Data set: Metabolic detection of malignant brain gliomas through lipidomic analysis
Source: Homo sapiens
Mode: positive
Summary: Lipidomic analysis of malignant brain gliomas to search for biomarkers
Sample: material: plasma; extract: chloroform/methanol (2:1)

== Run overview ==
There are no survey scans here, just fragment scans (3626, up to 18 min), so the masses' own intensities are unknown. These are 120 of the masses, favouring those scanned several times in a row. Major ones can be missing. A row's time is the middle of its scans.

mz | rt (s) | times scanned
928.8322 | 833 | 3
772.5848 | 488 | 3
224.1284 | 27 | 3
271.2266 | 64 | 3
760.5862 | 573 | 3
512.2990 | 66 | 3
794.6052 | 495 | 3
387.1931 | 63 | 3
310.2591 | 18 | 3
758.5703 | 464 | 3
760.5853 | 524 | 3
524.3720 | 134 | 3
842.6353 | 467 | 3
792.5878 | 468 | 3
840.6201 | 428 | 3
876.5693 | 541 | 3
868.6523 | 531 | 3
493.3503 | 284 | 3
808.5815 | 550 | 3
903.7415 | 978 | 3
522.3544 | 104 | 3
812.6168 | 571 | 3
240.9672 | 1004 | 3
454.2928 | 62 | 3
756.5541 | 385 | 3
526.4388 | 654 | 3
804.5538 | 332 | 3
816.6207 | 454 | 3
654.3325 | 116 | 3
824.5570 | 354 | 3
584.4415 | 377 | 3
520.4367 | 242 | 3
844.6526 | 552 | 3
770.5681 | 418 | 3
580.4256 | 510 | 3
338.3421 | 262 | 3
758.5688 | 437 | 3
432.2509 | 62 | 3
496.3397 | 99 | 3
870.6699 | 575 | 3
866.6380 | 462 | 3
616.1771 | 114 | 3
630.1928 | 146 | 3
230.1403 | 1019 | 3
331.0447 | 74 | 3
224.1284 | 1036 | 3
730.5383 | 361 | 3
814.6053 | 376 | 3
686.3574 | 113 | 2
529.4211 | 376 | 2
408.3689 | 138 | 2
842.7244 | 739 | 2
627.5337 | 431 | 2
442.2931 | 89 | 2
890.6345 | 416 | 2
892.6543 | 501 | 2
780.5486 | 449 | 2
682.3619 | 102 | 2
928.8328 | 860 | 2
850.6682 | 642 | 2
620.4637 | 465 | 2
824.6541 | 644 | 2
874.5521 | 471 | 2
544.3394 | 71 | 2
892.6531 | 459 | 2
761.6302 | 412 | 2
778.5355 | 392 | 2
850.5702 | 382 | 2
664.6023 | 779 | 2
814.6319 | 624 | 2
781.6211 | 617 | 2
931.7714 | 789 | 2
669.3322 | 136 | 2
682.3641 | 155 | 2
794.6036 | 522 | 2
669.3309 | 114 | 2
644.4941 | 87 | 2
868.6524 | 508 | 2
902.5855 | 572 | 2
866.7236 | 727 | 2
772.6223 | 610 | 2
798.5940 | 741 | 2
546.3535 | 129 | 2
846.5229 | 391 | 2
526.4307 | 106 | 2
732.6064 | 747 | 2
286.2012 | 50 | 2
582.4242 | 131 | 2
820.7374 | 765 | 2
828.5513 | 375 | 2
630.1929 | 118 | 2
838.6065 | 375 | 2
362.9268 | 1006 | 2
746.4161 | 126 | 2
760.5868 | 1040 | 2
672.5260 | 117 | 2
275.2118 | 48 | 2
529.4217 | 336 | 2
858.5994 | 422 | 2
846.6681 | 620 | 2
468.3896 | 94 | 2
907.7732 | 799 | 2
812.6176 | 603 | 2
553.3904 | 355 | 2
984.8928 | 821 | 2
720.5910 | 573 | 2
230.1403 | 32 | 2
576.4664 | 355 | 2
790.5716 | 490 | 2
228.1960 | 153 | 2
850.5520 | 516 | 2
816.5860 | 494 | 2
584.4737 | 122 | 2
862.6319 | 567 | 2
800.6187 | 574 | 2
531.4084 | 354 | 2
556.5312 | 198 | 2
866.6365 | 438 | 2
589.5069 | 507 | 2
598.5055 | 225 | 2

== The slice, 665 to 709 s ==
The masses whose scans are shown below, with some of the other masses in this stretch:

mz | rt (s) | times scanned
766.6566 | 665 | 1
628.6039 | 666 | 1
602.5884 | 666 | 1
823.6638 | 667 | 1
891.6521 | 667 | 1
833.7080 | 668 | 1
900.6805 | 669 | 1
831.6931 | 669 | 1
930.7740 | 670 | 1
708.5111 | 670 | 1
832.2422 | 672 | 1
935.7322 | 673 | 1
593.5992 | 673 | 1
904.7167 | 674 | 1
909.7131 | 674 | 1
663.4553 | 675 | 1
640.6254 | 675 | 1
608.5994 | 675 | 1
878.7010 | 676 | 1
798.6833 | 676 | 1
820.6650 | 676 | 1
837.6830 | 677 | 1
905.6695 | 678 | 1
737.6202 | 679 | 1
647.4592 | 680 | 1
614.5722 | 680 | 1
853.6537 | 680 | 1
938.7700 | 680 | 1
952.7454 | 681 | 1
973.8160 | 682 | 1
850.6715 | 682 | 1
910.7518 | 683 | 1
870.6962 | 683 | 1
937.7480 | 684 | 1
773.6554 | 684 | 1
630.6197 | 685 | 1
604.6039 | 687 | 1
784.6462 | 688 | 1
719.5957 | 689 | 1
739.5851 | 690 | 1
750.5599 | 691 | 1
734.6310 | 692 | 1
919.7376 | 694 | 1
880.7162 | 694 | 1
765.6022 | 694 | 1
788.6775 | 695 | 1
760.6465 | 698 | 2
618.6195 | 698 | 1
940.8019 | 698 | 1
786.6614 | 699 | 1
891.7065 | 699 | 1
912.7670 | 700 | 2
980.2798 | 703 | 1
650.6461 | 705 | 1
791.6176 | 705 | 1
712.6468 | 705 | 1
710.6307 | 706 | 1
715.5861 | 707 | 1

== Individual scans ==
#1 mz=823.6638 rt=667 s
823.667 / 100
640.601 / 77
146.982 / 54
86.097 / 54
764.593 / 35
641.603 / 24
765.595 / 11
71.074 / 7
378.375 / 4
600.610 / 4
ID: C46H93N2NaO6P+; most likely C46H93N2O6P as [M+Na]+. No structure assigned. (p = 0.85). Likely class: Sphingolipids.
Peak assignments:
86.097 C5H12N+
146.982 C2H5NaO4P+
378.375 C25H48NO+
764.593 C43H84NNaO6P+ loss of C3H9N
823.667 precursor

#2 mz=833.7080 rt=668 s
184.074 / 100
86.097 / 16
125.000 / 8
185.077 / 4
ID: C47H98N2O7P+; most likely C47H97N2O7P as [M+H]+. No structure assigned. (p = 0.88).
Peak assignments:
86.097 C5H12N+
125.000 C2H6O4P+
184.074 C5H15NO4P+

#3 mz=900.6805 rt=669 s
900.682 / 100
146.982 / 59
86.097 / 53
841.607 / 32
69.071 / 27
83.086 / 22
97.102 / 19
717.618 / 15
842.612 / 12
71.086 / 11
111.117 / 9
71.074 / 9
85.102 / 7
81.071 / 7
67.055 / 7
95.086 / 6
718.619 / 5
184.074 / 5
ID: Losses from the precursor: C3H9N to 841.607. Fragments with one fitting formula: 111.117 C8H15+, 97.102 C7H13+, 95.086 C7H11+, 86.097 C5H12N+, 85.102 C6H13+, 83.086 C6H11+, 81.071 C6H9+, 71.086 C5H11+, 69.071 C5H9+, 67.055 C5H7+.

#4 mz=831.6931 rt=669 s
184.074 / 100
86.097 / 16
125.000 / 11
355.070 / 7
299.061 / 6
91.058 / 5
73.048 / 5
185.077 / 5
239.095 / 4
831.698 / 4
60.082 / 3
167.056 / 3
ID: Best ion formula, uncertain: C47H96N2O7P+. This ion alone may not settle the call. (p = 0.81).
Peak assignments:
86.097 C5H12N+
125.000 C2H6O4P+
184.074 C5H15NO4P+
831.698 precursor

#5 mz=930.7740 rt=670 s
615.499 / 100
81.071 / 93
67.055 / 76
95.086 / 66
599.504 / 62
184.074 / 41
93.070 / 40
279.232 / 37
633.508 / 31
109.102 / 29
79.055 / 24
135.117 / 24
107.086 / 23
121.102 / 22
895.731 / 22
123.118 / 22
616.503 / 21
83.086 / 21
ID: Fragments with one fitting formula: 135.117 C10H15+, 123.118 C9H15+, 121.102 C9H13+, 109.102 C8H13+, 107.086 C8H11+, 95.086 C7H11+, 93.070 C7H9+, 83.086 C6H11+, 81.071 C6H9+, 79.055 C6H7+, 67.055 C5H7+.

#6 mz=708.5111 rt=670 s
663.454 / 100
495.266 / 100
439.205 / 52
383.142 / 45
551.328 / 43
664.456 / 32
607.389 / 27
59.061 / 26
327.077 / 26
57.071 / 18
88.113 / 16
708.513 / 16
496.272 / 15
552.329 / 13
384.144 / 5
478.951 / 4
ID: Losses from the precursor: C2H7N to 663.454. Fragments with one fitting formula: 88.113 C5H14N+, 59.061 C2H7N2+, 57.071 C4H9+. Tentative formulas, best first: C46H66N3O3+ 0.08.

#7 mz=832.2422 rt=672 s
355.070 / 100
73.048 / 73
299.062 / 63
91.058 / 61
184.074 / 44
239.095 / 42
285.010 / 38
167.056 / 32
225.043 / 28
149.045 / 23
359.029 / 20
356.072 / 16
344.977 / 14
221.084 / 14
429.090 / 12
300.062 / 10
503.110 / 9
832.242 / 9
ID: Likely siloxane background ion. (p = 0.95)

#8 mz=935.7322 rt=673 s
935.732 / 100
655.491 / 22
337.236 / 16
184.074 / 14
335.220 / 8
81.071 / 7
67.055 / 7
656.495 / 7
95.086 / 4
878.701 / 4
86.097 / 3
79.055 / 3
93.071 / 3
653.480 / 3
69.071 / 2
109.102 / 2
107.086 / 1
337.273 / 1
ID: Fragments with one fitting formula: 109.102 C8H13+, 95.086 C7H11+, 93.071 C7H9+, 86.097 C5H12N+, 81.071 C6H9+, 79.055 C6H7+, 69.071 C5H9+, 67.055 C5H7+.

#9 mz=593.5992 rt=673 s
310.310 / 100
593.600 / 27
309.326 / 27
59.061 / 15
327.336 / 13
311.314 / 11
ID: [M+H]+ of C38H76N2O2; probably CCCCCCCCCCCCCCCCCC(=O)NCCNC(=O)CCCCCCCCCCCCCCCCC or a near isomer. (p = 0.75). Likely class: Fatty Acyls.
Peak assignments:
59.061 C2H7N2+
309.326 C20H41N2+
310.310 C20H40NO+
593.600 precursor

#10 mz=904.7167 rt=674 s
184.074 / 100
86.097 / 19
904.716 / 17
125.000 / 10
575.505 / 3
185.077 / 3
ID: C54H99NO7P+; most likely C54H98NO7P as [M+H]+. No structure assigned. (p = 0.88).
Peak assignments:
86.097 C5H12N+
125.000 C2H6O4P+
184.074 C5H15NO4P+
904.716 precursor

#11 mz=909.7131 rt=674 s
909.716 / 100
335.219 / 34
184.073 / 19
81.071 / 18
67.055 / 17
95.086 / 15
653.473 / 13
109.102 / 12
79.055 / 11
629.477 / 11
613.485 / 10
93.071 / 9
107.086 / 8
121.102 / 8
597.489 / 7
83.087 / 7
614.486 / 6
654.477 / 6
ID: Fragments with one fitting formula: 121.102 C9H13+, 109.102 C8H13+, 107.086 C8H11+, 95.086 C7H11+, 93.071 C7H9+, 83.087 C6H11+, 81.071 C6H9+, 79.055 C6H7+, 67.055 C5H7+.

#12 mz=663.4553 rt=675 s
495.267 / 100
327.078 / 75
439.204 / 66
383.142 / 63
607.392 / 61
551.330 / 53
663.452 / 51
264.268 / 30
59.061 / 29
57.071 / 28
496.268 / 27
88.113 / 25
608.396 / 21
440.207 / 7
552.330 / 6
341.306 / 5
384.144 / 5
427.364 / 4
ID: Fragments with one fitting formula: 88.113 C5H14N+, 59.061 C2H7N2+, 57.071 C4H9+.

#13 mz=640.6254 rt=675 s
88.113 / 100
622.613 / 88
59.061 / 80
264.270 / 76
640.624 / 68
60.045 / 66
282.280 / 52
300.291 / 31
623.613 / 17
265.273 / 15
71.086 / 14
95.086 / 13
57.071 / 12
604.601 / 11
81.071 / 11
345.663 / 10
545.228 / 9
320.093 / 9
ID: C40H82NO4+; most likely C40H81NO4 as [M+H]+. No structure assigned. (p = 0.93). Likely class: Sphingolipids.
Peak assignments:
57.071 C4H9+
60.045 C2H6NO+
71.086 C5H11+
81.071 C6H9+
88.113 C5H14N+
95.086 C7H11+
264.270 C18H34N+
282.280 C18H36NO+
300.291 C18H38NO2+
622.613 C40H80NO3+ loss of H2O
640.624 precursor

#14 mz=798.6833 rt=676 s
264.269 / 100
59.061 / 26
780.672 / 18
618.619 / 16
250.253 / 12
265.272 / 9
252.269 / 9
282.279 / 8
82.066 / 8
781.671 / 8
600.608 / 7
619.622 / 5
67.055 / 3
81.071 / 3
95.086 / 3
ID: Level 3: HexCer 18:1;O2/23:0 | C47H91NO8 | [M+H]+.
Peak assignments:
82.066 C5H8N+
250.253 C17H32N+
252.269 C17H34N+
264.269 C18H34N+
282.279 C18H36NO+
600.608 C41H78NO+ loss of C6H14O7
618.619 C41H80NO2+ loss of C6H12O6
780.672 C47H90NO7+ loss of H2O

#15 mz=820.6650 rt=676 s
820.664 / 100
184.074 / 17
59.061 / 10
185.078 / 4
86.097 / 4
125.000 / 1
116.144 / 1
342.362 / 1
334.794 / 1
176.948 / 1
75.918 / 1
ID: Comes out with scan 14, and the two masses fit one molecule, C47H91NO8, as [M+H]+ there and [M+Na]+ here. Without that clue: Fragments with one fitting formula: 86.097 C5H12N+, 59.061 C2H7N2+.

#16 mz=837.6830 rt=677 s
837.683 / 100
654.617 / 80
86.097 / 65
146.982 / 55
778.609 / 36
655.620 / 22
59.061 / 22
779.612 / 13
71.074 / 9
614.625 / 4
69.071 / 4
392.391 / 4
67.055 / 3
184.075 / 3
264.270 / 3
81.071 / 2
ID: C47H95N2NaO6P+; most likely C47H95N2O6P as [M+Na]+. No structure assigned. (p = 0.86). Likely class: Sphingolipids.
Peak assignments:
59.061 C2H7N2+
69.071 C5H9+
86.097 C5H12N+
146.982 C2H5NaO4P+
392.391 C26H50NO+
654.617 C42H81NNaO2+ loss of C5H14NO4P
778.609 C44H86NNaO6P+ loss of C3H9N
837.683 precursor

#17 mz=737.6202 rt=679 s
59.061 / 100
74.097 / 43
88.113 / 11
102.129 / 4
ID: Best ion formula, uncertain: C47H81N2O4+. This ion alone may not settle the call. (p = 0.77).
Peak assignments:
59.061 C2H7N2+
74.097 C4H12N+
88.113 C5H14N+
102.129 C6H16N+

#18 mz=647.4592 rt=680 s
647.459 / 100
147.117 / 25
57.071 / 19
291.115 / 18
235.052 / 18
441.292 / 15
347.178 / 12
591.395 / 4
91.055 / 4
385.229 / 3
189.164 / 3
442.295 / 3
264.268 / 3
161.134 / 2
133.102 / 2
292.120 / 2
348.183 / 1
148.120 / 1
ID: Tentatively Irgafos 168, CC(C)(C)c1ccc(OP(Oc2ccc(C(C)(C)C)cc2C(C)(C)C)Oc2ccc(C(C)(C)C)cc2C(C)(C)C)c(C(C)(C)C)c1 (C42H63O3P, [M+H]+). (p = 0.50).
Peak assignments:
57.071 C4H9+
91.055 C7H7+
133.102 C10H13+
147.117 C11H15+
161.134 C12H17+
189.164 C14H21+
235.052 C12H12O3P+
291.115 C16H20O3P+
347.178 C20H28O3P+
647.459 precursor
Structure candidates for C42H63O3P [M+H]+, most likely first:
Irgafos 168, CC(C)(C)c1ccc(OP(Oc2ccc(C(C)(C)C)cc2C(C)(C)C)Oc2ccc(C(C)(C)C)cc2C(C)(C)C)c(C(C)(C)C)c1 (50%)
tris(3,5-ditert-butylphenyl) phosphite, CC(C)(C)c1cc(OP(Oc2cc(C(C)(C)C)cc(C(C)(C)C)c2)Oc2cc(C(C)(C)C)cc(C(C)(C)C)c2)cc(C(C)(C)C)c1 (7%)
something else (43%)

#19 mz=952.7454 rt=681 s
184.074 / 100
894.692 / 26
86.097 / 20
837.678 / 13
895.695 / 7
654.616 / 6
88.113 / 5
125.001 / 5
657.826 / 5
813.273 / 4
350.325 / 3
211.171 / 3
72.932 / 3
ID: Fragments with one fitting formula: 88.113 C5H14N+, 86.097 C5H12N+.

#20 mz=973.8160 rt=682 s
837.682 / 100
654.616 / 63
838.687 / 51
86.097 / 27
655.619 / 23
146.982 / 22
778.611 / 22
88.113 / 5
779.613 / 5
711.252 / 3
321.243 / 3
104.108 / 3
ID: Best ion formula, uncertain: C59H109N2O8+. This ion alone may not settle the call. Some main peaks are unassigned, so the spectrum may be mixed.

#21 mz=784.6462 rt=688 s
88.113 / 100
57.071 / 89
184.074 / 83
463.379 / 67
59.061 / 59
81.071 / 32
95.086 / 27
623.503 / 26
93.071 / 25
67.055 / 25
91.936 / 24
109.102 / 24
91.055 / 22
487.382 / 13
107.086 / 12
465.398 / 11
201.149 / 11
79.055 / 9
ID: The ion is best explained as C49H86NO6+.
Peak assignments:
57.071 C4H9+
67.055 C5H7+
79.055 C6H7+
81.071 C6H9+
88.113 C5H14N+
91.055 C7H7+
93.071 C7H9+
95.086 C7H11+
107.086 C8H11+
109.102 C8H13+
201.149 C11H21O3+
463.379 C29H51O4+
465.398 C29H53O4+
487.382 C31H51O4+
623.503 C41H67O4+ loss of C8H19NO2

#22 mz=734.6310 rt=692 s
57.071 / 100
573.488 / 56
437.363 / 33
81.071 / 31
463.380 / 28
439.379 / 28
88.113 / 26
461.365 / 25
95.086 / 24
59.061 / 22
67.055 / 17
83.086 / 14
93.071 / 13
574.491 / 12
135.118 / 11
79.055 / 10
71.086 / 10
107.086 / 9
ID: Composition C45H84NO6+; not identified further. (p = 0.99). Likely class: Glycerolipids.
Peak assignments:
57.071 C4H9+
67.055 C5H7+
71.086 C5H11+
79.055 C6H7+
81.071 C6H9+
83.086 C6H11+
93.071 C7H9+
95.086 C7H11+
107.086 C8H11+
135.118 C10H15+
437.363 C27H49O4+
439.379 C27H51O4+
461.365 C29H49O4+
463.380 C29H51O4+
573.488 C37H65O4+ loss of C8H19NO2

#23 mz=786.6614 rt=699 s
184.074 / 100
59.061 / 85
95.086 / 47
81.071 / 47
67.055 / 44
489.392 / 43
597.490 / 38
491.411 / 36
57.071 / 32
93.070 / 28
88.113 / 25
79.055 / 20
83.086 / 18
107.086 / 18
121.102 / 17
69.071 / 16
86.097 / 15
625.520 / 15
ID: Formula only (level 4): ion C49H88NO6+; adduct uncertain.
Peak assignments:
57.071 C4H9+
67.055 C5H7+
69.071 C5H9+
79.055 C6H7+
81.071 C6H9+
83.086 C6H11+
86.097 C5H12N+
88.113 C5H14N+
93.070 C7H9+
95.086 C7H11+
107.086 C8H11+
121.102 C9H13+
491.411 C31H55O4+
597.490 C39H65O4+ loss of C10H23NO2
625.520 C41H69O4+ loss of C8H19NO2

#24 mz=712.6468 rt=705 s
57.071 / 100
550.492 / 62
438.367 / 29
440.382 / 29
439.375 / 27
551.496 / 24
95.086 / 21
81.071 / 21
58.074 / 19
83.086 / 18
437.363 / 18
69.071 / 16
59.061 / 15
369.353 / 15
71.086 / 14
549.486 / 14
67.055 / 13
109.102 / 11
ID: Best ion formula, uncertain: C43H86NO6+. (p = 0.76).
Peak assignments:
57.071 C4H9+
67.055 C5H7+
69.071 C5H9+
71.086 C5H11+
81.071 C6H9+
83.086 C6H11+
95.086 C7H11+
109.102 C8H13+
369.353 C27H45+

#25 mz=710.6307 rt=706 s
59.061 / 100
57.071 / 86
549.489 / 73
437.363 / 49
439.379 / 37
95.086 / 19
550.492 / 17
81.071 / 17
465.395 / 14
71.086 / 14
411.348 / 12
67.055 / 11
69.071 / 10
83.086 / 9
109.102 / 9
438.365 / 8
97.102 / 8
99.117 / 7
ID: Lipid: TG 40:1 (C43H80O6, [M+NH4]+).
Peak assignments:
57.071 C4H9+
67.055 C5H7+
69.071 C5H9+
71.086 C5H11+
81.071 C6H9+
83.086 C6H11+
95.086 C7H11+
97.102 C7H13+
99.117 C7H15+
109.102 C8H13+
411.348 C25H47O4+
437.363 C27H49O4+
439.379 C27H51O4+
465.395 C29H53O4+
549.489 C35H65O4+ loss of C8H19NO2

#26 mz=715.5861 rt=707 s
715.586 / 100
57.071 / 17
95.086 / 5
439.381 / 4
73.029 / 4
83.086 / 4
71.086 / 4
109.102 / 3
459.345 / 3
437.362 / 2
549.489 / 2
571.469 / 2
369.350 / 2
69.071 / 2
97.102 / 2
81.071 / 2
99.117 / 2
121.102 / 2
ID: Appears at about the same time as scan 25, and the two masses fit one molecule, C43H80O6, as [M+NH4]+ there and [M+Na]+ here. So this ion is probably C43H80NaO6+.
Peak assignments:
57.071 C4H9+
69.071 C5H9+
71.086 C5H11+
73.029 C3H5O2+
81.071 C6H9+
83.086 C6H11+
95.086 C7H11+
97.102 C7H13+
99.117 C7H15+
109.102 C8H13+
121.102 C9H13+
437.362 C25H50NaO4+
439.381 C27H51O4+
459.345 C27H48NaO4+
571.469 C35H64NaO4+ loss of C8H16O2
715.586 precursor

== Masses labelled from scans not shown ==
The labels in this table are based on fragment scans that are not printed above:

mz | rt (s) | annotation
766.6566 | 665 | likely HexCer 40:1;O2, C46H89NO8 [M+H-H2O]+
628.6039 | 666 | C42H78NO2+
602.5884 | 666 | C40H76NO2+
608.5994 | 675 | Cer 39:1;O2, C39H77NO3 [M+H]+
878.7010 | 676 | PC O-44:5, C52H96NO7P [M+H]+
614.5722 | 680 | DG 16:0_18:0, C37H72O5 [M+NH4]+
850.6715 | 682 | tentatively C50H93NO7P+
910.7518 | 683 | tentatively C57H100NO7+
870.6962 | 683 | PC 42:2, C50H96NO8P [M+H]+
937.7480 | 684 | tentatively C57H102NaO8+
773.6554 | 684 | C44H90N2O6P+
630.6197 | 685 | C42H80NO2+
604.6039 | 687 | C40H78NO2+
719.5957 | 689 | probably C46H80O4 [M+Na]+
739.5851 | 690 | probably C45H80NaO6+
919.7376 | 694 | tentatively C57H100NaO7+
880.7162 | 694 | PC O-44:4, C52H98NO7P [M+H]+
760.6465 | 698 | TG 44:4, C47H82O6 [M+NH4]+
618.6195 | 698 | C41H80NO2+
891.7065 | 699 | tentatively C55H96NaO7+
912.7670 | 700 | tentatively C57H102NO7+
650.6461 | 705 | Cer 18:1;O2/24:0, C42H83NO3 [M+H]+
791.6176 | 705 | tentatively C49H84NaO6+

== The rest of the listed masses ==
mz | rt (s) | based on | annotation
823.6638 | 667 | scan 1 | probably C46H93N2O6P [M+Na]+
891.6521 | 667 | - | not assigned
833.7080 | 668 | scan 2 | probably C47H97N2O7P [M+H]+
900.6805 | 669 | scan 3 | not assigned
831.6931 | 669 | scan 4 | tentatively C47H96N2O7P+
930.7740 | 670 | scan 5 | not assigned
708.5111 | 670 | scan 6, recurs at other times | not assigned (perhaps background, or a peak's tail)
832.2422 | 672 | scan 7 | probably a siloxane background ion
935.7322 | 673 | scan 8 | not assigned
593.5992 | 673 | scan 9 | likely CCCCCCCCCCCCCCCCCC(=O)NCCNC(=O)CCCCCCCCCCCCCCCCC or an isomer, C38H76N2O2 [M+H]+, usually a lab contaminant
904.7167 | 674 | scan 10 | probably C54H98NO7P [M+H]+
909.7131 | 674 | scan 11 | not assigned
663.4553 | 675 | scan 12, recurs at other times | not assigned (perhaps background, or a peak's tail)
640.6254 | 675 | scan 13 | probably C40H81NO4 [M+H]+
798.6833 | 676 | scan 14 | HexCer 18:1;O2/23:0, C47H91NO8 [M+H]+
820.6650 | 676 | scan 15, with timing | probably [M+Na]+ of the molecule that gives 798.6833 (HexCer 18:1;O2/23:0)
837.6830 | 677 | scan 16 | probably C47H95N2O6P [M+Na]+
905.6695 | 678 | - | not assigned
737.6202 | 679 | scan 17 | tentatively C47H81N2O4+
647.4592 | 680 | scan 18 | tentatively Irgafos 168, C42H63O3P [M+H]+, usually a lab contaminant
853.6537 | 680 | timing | probably [M+K]+ of the molecule that gives 837.6830 (C47H95N2O6P)
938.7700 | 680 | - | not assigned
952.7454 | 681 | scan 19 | not assigned
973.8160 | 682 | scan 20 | tentatively C59H109N2O8+ (the spectrum may be mixed)
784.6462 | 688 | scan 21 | C49H86NO6+
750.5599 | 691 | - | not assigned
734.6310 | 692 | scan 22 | C45H84NO6+
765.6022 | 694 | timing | probably [M+Na]+ of the molecule that gives 760.6465 (TG 44:4)
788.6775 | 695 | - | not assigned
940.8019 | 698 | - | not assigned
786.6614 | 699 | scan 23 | C49H88NO6+
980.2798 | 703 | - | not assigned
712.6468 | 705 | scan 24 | tentatively C43H86NO6+
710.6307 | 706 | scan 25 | TG 40:1, C43H80O6 [M+NH4]+
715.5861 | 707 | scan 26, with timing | probably [M+Na]+ of the molecule that gives 710.6307 (TG 40:1)

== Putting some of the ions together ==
- At 676 s, 2 masses probably come from one molecule, HexCer 18:1;O2/23:0 (C47H91NO8): 798.6833 [M+H]+ and 820.6650 [M+Na]+.
- At 677 s, 2 masses probably come from one molecule, C47H95N2O6P: 837.6830 [M+Na]+ and 853.6537 [M+K]+.
- At 698 s, 2 masses probably come from one molecule, TG 44:4 (C47H82O6): 760.6465 [M+NH4]+ and 765.6022 [M+Na]+.
- At 706 s, 2 masses probably come from one molecule, TG 40:1 (C43H80O6): 710.6307 [M+NH4]+ and 715.5861 [M+Na]+.